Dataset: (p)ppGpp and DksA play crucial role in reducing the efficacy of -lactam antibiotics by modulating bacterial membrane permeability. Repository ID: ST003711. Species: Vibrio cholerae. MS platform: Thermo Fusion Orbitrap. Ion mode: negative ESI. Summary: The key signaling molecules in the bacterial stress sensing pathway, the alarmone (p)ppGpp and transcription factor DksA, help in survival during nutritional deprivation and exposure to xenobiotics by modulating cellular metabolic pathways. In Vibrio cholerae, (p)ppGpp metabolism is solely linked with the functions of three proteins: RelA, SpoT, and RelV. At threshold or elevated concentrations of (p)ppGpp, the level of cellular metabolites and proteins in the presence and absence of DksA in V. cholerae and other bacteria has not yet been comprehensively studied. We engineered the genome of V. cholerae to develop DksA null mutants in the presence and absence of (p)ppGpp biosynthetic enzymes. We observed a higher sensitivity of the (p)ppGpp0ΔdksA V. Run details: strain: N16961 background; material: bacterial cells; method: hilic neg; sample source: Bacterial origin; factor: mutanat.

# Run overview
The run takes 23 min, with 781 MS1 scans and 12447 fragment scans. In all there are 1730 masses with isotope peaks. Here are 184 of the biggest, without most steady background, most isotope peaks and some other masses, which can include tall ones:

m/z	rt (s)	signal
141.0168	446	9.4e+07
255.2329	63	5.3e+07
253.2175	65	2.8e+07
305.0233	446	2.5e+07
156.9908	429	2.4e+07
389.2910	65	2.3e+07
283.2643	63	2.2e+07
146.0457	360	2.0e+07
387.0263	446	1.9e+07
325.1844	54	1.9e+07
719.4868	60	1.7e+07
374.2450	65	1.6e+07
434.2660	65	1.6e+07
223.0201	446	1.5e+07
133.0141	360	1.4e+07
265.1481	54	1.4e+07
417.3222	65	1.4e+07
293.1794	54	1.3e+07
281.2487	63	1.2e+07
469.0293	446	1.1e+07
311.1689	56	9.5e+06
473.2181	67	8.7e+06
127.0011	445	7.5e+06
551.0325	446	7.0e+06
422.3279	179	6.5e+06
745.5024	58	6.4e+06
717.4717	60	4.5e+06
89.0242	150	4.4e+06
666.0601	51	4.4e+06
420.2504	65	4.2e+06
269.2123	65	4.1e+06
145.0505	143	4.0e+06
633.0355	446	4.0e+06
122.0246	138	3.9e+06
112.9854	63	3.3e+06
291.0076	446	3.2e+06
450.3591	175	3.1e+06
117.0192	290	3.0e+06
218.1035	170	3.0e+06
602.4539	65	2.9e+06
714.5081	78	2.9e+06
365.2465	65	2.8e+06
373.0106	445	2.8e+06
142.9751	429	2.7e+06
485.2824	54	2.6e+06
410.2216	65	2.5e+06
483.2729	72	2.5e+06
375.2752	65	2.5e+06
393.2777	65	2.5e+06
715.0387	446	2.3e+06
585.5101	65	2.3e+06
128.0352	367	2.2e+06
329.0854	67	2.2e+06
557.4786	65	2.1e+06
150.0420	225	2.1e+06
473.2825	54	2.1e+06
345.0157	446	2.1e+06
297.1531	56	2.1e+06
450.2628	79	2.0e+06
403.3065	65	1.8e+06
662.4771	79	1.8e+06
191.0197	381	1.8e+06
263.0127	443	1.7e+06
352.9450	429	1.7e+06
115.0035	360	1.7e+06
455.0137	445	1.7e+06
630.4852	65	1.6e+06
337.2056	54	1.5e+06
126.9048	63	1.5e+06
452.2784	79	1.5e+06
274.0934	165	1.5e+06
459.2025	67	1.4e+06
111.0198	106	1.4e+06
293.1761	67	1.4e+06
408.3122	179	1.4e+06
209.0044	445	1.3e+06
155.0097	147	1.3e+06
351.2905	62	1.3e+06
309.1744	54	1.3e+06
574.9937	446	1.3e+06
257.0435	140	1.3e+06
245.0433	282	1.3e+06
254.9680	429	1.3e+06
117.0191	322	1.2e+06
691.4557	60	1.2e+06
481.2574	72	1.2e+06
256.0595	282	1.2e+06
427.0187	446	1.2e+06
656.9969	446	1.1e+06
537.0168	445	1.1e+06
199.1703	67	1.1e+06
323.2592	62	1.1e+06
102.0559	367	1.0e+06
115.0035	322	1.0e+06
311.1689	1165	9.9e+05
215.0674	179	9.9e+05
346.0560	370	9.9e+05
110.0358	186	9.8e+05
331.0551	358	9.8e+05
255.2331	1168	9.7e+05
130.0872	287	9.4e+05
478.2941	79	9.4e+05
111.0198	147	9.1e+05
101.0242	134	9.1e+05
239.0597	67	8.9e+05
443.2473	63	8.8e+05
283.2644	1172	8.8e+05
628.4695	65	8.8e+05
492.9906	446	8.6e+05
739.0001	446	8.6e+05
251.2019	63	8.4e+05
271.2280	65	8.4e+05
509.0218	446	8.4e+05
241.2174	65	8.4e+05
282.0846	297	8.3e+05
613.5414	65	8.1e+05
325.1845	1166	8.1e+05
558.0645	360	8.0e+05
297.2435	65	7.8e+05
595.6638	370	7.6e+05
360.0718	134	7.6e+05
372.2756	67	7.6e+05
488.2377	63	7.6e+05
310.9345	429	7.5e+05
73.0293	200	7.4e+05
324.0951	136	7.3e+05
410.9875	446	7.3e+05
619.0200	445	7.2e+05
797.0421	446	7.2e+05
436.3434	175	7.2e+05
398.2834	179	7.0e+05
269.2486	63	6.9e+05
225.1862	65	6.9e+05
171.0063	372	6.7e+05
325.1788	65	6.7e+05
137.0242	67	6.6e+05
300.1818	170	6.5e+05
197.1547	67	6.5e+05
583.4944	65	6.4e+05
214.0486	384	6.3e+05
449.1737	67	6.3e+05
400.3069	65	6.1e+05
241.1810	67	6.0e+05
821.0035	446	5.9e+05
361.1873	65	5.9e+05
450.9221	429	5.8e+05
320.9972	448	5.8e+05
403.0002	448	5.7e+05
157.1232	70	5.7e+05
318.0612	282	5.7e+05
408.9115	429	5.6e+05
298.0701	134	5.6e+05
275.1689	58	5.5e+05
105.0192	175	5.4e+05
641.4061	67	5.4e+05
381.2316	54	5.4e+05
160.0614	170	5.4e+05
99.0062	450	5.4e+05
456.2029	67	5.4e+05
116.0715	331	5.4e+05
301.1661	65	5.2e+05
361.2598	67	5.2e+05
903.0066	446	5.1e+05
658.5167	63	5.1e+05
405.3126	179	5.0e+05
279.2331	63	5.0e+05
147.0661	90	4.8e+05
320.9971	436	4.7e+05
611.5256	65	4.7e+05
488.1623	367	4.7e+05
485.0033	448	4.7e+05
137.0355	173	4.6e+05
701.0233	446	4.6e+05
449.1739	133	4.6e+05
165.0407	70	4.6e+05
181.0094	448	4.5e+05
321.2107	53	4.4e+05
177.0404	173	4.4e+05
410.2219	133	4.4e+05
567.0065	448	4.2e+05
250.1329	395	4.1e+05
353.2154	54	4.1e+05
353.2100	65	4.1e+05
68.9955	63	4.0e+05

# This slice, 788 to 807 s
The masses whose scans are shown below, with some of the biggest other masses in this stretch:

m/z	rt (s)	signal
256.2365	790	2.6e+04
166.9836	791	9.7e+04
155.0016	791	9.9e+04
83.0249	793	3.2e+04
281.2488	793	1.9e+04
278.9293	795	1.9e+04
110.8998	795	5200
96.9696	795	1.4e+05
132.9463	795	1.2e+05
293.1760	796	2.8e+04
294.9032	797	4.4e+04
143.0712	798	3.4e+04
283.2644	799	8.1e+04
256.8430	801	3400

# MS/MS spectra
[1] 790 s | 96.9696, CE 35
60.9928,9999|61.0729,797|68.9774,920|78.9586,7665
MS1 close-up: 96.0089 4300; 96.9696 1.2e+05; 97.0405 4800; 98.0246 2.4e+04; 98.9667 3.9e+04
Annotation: Ion CH2ClO3-, likely [M-H]- of CH3ClO3; structure open. A better scan would help confirm this.
Peaks: 78.9586: CClO2- loss of H2O; 60.9928: CHO3- loss of HCl
Chance of each structure: 0.21 chloromethanetriol, OC(O)(O)Cl as [M-H]-; 0.05 Carbonic acid, O=C(O)O as [M+Cl]-; 0.74 none of these

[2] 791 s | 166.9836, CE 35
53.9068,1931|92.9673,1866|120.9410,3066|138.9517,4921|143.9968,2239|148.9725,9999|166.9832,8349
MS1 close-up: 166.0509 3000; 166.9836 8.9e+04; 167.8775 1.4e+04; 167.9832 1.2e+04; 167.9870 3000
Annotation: Likely inorganic or metal-containing ion. A better scan would help confirm this.

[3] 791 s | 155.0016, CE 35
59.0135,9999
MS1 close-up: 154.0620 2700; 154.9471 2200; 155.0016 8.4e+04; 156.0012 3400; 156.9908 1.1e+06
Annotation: Best ion formula, uncertain: C3H7O5S-. The call may need more than this one scan.
Peaks: 59.0135: C2H3O2- loss of CH4O3S
Chance of each structure for C3H8O5S [M-H]-: 0.45 LLQ, O=S(=O)(O)CC(O)CO; 0.03 2,2-dihydroxypropane-1-sulfonic acid, CC(O)(O)CS(=O)(=O)O; 0.52 none of these

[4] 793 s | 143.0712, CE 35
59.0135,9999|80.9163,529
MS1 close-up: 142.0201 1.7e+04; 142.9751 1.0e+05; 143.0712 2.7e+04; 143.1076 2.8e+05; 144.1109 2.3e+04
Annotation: Best ion formula, uncertain: C7H11O3-. The spectrum may be mixed.
Peaks: 59.0135: C2H3O2- loss of C5H8O

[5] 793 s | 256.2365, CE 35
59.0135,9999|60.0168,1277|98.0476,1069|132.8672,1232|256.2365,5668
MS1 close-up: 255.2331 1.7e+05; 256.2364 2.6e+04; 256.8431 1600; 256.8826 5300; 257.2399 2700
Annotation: Ion C16H31O2-, likely [M-H]- of C16H32O2; structure open. What was isolated is the M+1 isotope of that ion.

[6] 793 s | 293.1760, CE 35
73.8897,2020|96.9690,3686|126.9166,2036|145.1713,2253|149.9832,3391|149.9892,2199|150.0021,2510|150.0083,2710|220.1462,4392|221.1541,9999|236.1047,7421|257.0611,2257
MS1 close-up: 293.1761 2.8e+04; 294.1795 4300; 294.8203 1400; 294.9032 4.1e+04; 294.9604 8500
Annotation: The ion is C17H25O4-. A better scan would help confirm this. Some main peaks are unassigned, so the spectrum may be mixed.

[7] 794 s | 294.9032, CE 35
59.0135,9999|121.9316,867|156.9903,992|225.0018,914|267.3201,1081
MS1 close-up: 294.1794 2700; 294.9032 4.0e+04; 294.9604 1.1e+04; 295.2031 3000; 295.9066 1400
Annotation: Probably not a sample metabolite as such: salt cluster ion, C4H6O8ClK2-.

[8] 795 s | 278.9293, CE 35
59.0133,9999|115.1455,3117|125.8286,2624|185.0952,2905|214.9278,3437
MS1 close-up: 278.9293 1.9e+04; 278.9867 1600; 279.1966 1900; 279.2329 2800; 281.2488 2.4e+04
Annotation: Probably not a sample metabolite as such: salt cluster ion, C4H6O8ClNaK-. A better scan would help confirm this.

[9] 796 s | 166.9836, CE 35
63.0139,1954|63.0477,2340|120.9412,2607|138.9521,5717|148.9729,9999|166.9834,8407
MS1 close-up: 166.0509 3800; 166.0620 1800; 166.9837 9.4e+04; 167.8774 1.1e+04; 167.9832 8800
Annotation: Likely inorganic or metal-containing ion.

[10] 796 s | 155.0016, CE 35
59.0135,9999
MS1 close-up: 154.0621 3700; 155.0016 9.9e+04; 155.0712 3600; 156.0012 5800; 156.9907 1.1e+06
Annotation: Best ion formula, uncertain: C3H7O5S-. The call may need more than this one scan.
Peaks: 59.0135: C2H3O2- loss of CH4O3S
Chance of each structure for C3H8O5S [M-H]-: 0.45 LLQ, O=S(=O)(O)CC(O)CO; 0.03 2,2-dihydroxypropane-1-sulfonic acid, CC(O)(O)CS(=O)(=O)O; 0.52 none of these

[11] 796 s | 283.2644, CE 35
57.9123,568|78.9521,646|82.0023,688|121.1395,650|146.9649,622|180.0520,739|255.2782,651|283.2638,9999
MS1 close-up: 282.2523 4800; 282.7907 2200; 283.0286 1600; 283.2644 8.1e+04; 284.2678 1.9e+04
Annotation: Best ion formula, uncertain: C18H35O2-.

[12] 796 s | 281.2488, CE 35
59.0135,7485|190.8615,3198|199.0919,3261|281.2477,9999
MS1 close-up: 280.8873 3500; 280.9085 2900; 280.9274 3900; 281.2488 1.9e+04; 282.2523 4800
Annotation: Best ion formula, uncertain: C18H33O2-.
Peaks: 281.2477: C18H33O2- precursor; 59.0135: C2H3O2-

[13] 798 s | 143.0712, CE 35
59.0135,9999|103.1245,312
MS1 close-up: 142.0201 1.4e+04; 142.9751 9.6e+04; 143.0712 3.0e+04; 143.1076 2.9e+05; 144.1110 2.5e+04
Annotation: Ion C7H11O3-, likely [M-H]- of C7H12O3; structure open. A better scan would help confirm this. The spectrum may be mixed.
Peaks: 59.0135: C2H3O2- loss of C5H8O

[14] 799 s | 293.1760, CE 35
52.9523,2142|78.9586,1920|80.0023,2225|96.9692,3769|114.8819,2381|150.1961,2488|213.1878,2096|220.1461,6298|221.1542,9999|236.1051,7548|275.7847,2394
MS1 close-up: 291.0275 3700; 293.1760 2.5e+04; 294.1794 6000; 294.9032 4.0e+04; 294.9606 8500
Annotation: The ion is C17H25O4-. A better scan would help confirm this.
Peaks: 236.1051: C13H16O4-•; 221.1542: C14H21O2- loss of C3H4O2; 220.1461: C14H20O2-•

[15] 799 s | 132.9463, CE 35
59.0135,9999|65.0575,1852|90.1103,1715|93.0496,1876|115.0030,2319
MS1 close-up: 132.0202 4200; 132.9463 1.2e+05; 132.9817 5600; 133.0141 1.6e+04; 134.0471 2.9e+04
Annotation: Formula: undetermined. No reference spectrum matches.

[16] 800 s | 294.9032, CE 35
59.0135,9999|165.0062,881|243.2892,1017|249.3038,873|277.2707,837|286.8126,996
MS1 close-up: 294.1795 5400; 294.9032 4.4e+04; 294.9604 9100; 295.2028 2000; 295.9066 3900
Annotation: Probably not a sample metabolite as such: salt cluster ion, C4H6O8ClK2-. A better scan would help confirm this.

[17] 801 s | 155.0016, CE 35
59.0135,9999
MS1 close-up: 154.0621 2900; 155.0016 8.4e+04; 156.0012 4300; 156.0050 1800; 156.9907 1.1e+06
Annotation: Best ion formula, uncertain: C3H7O5S-. The call may need more than this one scan.
Peaks: 59.0135: C2H3O2- loss of CH4O3S
Chance of each structure for C3H8O5S [M-H]-: 0.39 LLQ, O=S(=O)(O)CC(O)CO; 0.61 none of these

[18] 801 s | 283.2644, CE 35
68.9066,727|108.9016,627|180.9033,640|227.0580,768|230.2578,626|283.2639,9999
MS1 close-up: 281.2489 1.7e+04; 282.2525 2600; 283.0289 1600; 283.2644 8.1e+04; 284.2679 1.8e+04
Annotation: Best ion formula, uncertain: C18H35O2-. A better scan would help confirm this.

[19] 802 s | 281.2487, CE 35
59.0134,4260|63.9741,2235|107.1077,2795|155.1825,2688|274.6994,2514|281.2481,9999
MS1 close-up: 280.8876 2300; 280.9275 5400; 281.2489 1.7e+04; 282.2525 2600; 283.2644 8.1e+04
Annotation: Best ion formula, uncertain: C18H33O2-.

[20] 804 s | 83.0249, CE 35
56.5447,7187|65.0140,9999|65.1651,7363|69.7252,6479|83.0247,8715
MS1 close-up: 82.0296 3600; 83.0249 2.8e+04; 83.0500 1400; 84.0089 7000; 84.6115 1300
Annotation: Best ion formula, uncertain: C3H3N2O-. A better scan would help confirm this. Some main peaks are unassigned, so the spectrum may be mixed.

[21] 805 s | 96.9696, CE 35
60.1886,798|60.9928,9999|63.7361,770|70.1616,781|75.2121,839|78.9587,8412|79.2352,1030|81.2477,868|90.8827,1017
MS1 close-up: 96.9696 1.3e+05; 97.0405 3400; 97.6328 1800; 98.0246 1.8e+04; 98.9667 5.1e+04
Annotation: Ion CH2ClO3-, likely [M-H]- of CH3ClO3; structure open. A better scan would help confirm this.
Peaks: 78.9587: CClO2- loss of H2O; 60.9928: CHO3- loss of HCl
Chance of each structure: 0.28 chloromethanetriol, OC(O)(O)Cl as [M-H]-; 0.09 Carbonic acid, O=C(O)O as [M+Cl]-; 0.63 none of these

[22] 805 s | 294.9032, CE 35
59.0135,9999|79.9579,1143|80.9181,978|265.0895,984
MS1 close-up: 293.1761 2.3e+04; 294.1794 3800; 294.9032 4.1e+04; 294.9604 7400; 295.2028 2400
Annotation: Probably not a sample metabolite as such: salt cluster ion, C4H6O8ClK2-. A better scan would help confirm this.

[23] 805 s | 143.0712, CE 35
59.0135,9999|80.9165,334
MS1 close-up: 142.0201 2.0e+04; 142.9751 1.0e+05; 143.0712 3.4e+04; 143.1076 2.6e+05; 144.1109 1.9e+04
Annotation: Ion C7H11O3-, likely [M-H]- of C7H12O3; structure open. The spectrum may be mixed.
Peaks: 59.0135: C2H3O2- loss of C5H8O

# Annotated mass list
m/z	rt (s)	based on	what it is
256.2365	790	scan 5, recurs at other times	perhaps an isotope peak of C16H31O2- (perhaps background, or a peak's tail)
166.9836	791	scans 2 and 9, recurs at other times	probably an inorganic or metal-containing ion (perhaps background, or a peak's tail)
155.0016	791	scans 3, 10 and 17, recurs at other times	tentatively C3H7O5S- (perhaps background, or a peak's tail)
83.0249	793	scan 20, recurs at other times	tentatively C3H3N2O- (the spectrum may be mixed) (perhaps background, or a peak's tail)
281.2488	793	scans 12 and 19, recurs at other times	tentatively C18H33O2- (perhaps background, or a peak's tail)
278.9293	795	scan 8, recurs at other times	probably a salt cluster ion (perhaps background, or a peak's tail)
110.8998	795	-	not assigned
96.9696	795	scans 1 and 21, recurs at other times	probably CH3ClO3 [M-H]- (perhaps background, or a peak's tail)
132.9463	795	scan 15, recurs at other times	not assigned (perhaps background, or a peak's tail)
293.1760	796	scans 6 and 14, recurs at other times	probably C17H25O4- (the spectrum may be mixed) (perhaps background, or a peak's tail)
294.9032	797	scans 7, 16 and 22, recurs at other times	probably a salt cluster ion (perhaps background, or a peak's tail)
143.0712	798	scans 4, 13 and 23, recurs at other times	probably C7H12O3 [M-H]- (the spectrum may be mixed) (perhaps background, or a peak's tail)
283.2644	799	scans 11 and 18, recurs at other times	tentatively C18H35O2- (perhaps background, or a peak's tail)
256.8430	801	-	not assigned